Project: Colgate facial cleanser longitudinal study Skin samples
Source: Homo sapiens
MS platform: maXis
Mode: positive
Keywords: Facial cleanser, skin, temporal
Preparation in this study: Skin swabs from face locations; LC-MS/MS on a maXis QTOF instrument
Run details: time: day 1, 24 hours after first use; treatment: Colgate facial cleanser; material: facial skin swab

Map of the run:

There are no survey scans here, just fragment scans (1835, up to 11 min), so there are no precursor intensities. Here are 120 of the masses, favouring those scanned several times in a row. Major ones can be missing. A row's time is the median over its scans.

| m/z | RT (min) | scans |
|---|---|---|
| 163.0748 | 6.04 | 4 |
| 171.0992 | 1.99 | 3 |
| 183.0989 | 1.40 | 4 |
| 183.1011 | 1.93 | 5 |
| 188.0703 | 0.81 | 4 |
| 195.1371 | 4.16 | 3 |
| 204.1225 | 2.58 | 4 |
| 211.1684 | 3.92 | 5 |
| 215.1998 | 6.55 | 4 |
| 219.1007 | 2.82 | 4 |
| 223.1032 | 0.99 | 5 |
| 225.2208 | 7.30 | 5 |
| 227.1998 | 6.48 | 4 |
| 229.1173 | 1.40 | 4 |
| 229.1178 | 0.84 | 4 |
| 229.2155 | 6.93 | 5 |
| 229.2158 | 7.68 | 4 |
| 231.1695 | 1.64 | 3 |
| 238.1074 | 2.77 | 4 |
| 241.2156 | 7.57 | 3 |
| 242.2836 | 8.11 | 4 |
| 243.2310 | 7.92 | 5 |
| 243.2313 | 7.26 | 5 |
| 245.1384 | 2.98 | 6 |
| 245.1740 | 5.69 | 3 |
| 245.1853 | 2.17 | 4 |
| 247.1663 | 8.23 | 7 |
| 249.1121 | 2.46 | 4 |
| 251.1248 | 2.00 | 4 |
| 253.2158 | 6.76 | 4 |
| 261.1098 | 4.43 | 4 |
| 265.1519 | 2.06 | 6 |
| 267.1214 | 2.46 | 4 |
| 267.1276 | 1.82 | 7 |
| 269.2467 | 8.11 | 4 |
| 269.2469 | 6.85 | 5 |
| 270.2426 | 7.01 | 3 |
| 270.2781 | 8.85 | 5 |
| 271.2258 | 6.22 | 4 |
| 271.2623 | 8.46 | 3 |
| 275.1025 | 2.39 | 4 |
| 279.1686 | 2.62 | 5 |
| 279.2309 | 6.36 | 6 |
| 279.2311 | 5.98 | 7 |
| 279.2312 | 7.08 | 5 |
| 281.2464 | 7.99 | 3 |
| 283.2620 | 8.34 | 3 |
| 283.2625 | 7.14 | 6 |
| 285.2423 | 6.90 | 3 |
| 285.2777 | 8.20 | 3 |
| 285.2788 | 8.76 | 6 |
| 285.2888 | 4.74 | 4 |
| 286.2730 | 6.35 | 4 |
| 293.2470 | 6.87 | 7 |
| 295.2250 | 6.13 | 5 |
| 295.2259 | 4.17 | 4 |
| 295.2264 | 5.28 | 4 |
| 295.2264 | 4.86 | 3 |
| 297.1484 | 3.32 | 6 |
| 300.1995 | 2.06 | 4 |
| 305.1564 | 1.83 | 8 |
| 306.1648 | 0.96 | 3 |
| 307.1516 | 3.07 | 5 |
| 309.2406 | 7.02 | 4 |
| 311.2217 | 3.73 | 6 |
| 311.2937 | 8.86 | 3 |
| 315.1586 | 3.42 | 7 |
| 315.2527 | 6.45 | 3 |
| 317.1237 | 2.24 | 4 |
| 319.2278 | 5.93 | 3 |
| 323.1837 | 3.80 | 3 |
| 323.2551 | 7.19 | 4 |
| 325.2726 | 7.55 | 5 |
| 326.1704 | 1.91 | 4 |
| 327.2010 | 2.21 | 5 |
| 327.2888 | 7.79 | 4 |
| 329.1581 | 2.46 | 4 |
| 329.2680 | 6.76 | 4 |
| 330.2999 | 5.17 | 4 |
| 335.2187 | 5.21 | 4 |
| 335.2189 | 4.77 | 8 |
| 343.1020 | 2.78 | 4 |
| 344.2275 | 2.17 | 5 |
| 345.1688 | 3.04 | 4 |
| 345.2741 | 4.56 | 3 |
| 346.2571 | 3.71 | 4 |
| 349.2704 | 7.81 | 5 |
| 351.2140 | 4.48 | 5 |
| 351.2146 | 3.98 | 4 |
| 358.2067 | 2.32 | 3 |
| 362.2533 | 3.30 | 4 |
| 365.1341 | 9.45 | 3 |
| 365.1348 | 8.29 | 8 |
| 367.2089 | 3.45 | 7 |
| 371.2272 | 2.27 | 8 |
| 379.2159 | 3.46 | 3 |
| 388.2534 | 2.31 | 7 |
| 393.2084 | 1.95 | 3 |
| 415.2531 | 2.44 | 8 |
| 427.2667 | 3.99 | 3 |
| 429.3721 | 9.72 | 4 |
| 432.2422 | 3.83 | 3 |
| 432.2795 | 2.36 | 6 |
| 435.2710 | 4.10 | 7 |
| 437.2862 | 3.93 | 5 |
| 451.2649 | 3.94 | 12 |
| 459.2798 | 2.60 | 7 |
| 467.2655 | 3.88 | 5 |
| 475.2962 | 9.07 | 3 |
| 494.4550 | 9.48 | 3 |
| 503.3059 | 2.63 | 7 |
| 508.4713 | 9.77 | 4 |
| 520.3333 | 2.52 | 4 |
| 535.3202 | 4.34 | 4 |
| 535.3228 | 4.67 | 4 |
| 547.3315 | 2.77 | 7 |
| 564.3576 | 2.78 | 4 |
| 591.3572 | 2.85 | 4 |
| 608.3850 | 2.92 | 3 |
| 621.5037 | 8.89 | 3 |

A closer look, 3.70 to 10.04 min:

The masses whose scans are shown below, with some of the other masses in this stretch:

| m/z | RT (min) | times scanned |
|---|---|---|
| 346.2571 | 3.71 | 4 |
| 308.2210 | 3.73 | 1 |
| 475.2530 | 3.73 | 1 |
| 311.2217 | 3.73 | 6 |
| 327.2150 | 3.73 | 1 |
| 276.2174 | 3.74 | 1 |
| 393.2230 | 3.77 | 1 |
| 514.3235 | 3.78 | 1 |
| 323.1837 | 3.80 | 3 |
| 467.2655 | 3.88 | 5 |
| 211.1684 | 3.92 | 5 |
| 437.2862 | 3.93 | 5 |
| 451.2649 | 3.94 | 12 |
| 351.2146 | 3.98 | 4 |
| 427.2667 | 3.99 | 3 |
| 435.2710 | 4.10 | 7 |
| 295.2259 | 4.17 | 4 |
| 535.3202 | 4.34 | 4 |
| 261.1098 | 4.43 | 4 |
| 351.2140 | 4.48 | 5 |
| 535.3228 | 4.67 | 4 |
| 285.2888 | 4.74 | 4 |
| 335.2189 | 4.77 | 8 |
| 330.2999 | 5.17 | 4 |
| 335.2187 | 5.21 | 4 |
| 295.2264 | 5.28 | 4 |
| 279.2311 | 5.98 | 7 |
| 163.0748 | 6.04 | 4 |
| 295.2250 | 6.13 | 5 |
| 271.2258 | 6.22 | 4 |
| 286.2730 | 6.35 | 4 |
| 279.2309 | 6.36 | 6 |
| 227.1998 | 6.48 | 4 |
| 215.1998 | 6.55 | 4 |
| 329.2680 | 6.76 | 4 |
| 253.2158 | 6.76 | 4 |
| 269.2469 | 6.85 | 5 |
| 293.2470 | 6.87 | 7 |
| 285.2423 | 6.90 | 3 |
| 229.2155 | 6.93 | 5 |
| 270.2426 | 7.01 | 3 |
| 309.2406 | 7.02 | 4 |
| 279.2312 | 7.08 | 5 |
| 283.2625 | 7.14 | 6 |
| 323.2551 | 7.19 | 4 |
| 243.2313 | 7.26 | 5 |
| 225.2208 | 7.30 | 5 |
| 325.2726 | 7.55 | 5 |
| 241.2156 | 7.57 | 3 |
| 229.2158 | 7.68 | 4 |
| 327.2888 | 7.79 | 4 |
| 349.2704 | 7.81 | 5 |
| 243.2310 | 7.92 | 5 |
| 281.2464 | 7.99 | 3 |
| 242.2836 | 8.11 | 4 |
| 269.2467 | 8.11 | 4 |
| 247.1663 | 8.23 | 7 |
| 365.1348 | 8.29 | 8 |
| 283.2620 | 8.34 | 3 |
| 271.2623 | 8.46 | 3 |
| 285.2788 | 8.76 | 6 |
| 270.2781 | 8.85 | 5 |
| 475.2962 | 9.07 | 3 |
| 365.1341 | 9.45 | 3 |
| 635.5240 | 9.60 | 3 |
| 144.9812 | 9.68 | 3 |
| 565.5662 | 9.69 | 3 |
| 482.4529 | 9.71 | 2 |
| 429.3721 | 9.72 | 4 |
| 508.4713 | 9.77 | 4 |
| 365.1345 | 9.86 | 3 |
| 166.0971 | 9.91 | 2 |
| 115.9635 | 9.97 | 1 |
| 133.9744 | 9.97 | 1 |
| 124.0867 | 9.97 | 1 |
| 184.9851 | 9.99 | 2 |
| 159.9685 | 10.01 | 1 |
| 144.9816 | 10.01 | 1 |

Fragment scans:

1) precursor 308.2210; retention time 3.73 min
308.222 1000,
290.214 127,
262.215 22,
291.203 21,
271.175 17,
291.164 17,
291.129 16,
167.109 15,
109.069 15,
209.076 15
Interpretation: C18H30NO3+; most likely C18H29NO3 as [M+H]+. No structure assigned.

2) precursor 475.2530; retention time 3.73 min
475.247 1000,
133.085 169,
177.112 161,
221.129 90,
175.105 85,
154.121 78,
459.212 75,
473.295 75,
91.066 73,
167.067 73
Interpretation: Tentative composition C21H40NaO10+. This ion alone may not settle the call.

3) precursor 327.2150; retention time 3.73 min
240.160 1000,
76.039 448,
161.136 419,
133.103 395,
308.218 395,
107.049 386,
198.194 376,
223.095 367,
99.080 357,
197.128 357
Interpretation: Tentative composition C18H31O5+. This scan alone may not settle the call. Some main peaks are unassigned, so the spectrum may be mixed.

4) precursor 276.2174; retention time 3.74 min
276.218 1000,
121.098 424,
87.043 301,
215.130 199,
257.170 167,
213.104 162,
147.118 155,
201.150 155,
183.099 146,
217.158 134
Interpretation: Low-mass fragments fit 87.043 C4H7O2+.

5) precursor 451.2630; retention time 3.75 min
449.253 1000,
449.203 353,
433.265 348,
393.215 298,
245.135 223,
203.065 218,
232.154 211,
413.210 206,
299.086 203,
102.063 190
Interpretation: No confident match or formula.

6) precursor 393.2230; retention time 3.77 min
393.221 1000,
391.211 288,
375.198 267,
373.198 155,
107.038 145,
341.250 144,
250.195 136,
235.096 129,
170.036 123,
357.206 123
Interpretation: Tentative composition C20H34NaO6+. This scan alone may not settle the call.

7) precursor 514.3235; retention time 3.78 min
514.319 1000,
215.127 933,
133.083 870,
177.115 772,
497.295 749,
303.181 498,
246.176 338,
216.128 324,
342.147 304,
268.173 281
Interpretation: Tentative composition C23H48NO11+. This scan alone may not settle the call.

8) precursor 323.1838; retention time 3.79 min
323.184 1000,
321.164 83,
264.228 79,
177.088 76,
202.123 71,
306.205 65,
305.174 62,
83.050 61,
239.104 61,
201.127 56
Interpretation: Precursor loses H2O to 305.174. Low-mass fragments fit 83.050 C5H7O+.

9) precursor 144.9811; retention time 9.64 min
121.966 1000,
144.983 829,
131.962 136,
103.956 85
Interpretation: Reads as inorganic or metal-containing ion. Confidence 0.80.

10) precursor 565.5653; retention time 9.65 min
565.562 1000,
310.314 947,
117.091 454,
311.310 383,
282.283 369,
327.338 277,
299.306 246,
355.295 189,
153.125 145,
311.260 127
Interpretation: Tentative composition C36H73N2O2+.

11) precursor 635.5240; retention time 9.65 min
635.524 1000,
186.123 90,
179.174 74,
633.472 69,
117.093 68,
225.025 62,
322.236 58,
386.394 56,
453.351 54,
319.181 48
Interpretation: Tentative composition C37H72NaO6+. This ion alone may not settle the call.

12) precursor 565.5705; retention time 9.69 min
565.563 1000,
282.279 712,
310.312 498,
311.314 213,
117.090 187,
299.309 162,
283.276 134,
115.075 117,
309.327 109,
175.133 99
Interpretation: Tentatively N-[2-(hexadecanoylamino)ethyl]octadecanamide, CCCCCCCCCCCCCCCCCC(=O)NCCNC(=O)CCCCCCCCCCCCCCC or a related isomer (C36H72N2O2, [M+H]+). This scan alone may not settle the call. Confidence 0.66.
Peak assignments:
- 115.075 C6H11O2+
- 117.090 C6H13O2+
- 282.279 C18H36NO+
- 283.276 C17H35N2O+
- 309.327 C20H41N2+
- 310.312 C20H40NO+
- 565.563 C36H73N2O2+ precursor

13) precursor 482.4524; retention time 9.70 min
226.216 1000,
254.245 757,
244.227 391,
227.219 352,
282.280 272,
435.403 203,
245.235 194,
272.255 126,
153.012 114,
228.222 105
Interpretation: C30H60NO3+; most likely C30H59NO3 as [M+H]+. No structure assigned. Confidence 0.88. Class: Fatty Acyls. This scan alone may not settle the call.
Peak assignments:
- 226.216 C14H28NO+
- 244.227 C14H30NO2+
- 282.280 C18H36NO+

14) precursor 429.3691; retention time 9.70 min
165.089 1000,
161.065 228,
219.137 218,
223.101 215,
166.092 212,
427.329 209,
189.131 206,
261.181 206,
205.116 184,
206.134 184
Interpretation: The ion is C29H49O2+. This scan alone may not settle the call.

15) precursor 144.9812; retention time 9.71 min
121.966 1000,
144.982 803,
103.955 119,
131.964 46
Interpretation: Reads as inorganic or metal-containing ion. Confidence 0.80.

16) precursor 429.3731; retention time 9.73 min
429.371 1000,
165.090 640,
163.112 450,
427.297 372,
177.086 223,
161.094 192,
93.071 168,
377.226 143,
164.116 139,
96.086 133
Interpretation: Tentative composition C29H49O2+.

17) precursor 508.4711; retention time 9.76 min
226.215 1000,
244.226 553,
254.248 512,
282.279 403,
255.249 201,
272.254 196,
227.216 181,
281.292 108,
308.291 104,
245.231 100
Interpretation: Probably Cer 32:2;O2, C32H61NO3, as [M+H]+. Confidence 0.89.
Peak assignments:
- 226.215 C14H28NO+
- 244.226 C14H30NO2+
- 254.248 C16H32NO+
- 282.279 C18H36NO+

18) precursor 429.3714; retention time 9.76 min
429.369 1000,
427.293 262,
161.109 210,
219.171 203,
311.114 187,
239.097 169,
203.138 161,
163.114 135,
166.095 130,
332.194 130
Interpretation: The ion is C29H49O2+. This scan alone may not settle the call.

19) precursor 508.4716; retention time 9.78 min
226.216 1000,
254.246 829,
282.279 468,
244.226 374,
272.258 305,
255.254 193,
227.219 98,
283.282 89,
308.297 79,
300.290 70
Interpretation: Probably Cer 32:2;O2, C32H61NO3, as [M+H]+. Confidence 0.88.
Peak assignments:
- 226.216 C14H28NO+
- 244.226 C14H30NO2+
- 254.246 C16H32NO+
- 272.258 C16H34NO2+
- 282.279 C18H36NO+
- 300.290 C18H38NO2+
- 308.297 C20H38NO+

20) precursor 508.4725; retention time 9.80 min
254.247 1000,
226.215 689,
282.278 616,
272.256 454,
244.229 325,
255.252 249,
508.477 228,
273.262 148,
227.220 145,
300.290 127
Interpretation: Probably Cer 32:2;O2, C32H61NO3, as [M+H]+. Confidence 0.87.
Peak assignments:
- 226.215 C14H28NO+
- 244.229 C14H30NO2+
- 254.247 C16H32NO+
- 272.256 C16H34NO2+
- 282.278 C18H36NO+
- 300.290 C18H38NO2+
- 508.477 C32H62NO3+ precursor

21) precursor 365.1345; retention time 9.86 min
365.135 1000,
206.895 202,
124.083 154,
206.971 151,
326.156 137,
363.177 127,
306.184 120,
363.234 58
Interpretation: Tentative composition C20H22NaO5+. This ion alone may not settle the call.

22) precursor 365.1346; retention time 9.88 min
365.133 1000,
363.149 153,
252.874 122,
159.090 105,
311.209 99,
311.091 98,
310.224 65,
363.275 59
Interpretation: Tentative composition C20H22NaO5+. This ion alone may not settle the call.

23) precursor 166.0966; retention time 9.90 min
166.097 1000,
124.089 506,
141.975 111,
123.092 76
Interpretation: Tentative composition C8H12N3O+.

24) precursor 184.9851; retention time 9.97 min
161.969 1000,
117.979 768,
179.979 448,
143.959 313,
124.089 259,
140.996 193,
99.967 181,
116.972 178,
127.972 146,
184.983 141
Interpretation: Reads as inorganic or metal-containing ion. Confidence 0.80.

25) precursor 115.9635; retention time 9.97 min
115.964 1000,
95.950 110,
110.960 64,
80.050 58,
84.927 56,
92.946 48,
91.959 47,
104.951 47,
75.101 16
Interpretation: Reads as inorganic or metal-containing ion. This scan alone may not settle the call. Confidence 0.76.

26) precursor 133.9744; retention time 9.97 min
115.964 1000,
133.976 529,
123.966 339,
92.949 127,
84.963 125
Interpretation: Reads as inorganic or metal-containing ion. Confidence 0.80.

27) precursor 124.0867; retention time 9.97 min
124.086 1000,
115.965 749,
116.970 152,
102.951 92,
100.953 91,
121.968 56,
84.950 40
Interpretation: Tentative composition C6H10N3+.

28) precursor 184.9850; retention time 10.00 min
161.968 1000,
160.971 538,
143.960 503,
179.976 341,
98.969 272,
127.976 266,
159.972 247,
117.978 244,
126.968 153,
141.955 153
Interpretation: Reads as inorganic or metal-containing ion. This scan alone may not settle the call. Confidence 0.78.

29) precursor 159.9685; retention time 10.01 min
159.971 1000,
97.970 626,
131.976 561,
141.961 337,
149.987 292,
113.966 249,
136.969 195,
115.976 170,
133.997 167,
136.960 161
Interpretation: Tentative composition C4H2NO4S+. This scan alone may not settle the call.

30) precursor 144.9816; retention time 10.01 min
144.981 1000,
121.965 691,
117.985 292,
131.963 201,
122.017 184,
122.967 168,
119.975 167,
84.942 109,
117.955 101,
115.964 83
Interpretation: Reads as inorganic or metal-containing ion. Confidence 0.80.

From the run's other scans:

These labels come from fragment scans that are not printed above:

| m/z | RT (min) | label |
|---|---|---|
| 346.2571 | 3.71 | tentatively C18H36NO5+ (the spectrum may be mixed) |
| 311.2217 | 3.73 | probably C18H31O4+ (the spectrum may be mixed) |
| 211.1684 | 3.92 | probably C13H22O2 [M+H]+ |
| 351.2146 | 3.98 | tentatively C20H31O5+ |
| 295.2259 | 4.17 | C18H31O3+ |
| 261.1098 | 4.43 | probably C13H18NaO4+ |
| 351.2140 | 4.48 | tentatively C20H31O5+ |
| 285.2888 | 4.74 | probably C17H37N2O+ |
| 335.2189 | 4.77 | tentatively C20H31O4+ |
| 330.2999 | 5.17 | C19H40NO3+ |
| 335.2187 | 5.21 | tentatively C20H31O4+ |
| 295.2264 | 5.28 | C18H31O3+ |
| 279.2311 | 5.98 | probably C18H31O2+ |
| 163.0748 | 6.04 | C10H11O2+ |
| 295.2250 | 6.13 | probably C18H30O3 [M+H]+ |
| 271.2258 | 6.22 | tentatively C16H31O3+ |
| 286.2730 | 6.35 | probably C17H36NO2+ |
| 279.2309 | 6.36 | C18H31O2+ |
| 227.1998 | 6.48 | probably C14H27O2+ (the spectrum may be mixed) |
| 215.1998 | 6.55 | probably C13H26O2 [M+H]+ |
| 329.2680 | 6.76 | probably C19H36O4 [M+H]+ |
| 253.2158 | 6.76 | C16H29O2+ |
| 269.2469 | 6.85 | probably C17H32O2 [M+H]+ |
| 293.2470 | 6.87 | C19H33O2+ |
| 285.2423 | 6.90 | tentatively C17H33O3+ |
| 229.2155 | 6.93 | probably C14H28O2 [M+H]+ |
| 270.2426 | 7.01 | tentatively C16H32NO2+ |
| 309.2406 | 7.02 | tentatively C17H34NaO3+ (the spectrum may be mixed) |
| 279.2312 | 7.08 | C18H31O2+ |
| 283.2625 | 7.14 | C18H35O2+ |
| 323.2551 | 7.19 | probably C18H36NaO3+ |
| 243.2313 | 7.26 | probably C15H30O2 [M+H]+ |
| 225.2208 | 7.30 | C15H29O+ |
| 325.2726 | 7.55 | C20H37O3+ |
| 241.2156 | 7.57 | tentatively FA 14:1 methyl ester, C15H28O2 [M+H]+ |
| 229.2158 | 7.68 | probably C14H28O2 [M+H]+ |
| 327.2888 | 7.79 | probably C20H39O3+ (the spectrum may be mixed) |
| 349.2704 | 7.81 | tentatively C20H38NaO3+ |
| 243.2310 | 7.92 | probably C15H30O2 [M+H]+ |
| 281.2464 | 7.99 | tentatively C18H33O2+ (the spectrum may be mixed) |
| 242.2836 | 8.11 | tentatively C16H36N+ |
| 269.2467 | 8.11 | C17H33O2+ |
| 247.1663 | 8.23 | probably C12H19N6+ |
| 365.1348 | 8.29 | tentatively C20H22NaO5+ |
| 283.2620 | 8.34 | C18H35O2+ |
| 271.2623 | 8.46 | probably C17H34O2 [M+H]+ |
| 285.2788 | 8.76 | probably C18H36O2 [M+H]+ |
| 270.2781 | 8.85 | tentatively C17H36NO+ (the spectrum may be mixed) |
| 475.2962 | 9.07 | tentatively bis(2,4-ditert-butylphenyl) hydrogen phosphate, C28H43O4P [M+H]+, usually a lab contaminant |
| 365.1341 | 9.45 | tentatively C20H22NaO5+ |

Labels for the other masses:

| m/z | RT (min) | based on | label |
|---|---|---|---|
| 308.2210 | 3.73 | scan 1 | probably C18H29NO3 [M+H]+ |
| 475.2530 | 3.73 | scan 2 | tentatively C21H40NaO10+ |
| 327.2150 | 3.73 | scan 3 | tentatively C18H31O5+ (the spectrum may be mixed) |
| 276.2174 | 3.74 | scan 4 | no label |
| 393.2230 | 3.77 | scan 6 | tentatively C20H34NaO6+ |
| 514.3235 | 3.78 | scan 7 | tentatively C23H48NO11+ |
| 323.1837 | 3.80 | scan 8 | no label |
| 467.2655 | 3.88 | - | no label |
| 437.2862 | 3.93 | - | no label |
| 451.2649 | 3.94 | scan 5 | no label |
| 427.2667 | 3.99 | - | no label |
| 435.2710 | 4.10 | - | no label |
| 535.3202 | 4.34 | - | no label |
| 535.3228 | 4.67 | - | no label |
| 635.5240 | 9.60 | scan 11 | tentatively C37H72NaO6+ |
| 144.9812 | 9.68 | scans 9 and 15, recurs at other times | probably an inorganic or metal-containing ion (perhaps background, or a peak's tail) |
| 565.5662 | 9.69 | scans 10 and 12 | tentatively N-[2-(hexadecanoylamino)ethyl]octadecanamide or an isomer, C36H72N2O2 [M+H]+, usually a lab contaminant |
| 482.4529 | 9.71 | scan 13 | probably C30H59NO3 [M+H]+ |
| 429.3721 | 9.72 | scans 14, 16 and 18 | probably C29H49O2+ |
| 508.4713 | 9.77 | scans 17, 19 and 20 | likely Cer 32:2;O2, C32H61NO3 [M+H]+ |
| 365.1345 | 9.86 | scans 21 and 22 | tentatively C20H22NaO5+ |
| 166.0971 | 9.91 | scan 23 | tentatively C8H12N3O+ |
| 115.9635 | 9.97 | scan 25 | probably an inorganic or metal-containing ion |
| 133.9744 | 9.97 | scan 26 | probably an inorganic or metal-containing ion |
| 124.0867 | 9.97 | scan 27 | tentatively C6H10N3+ |
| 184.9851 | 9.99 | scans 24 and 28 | probably an inorganic or metal-containing ion |
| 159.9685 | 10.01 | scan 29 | tentatively C4H2NO4S+ |
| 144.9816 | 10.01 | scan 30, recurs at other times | probably an inorganic or metal-containing ion (perhaps background, or a peak's tail) |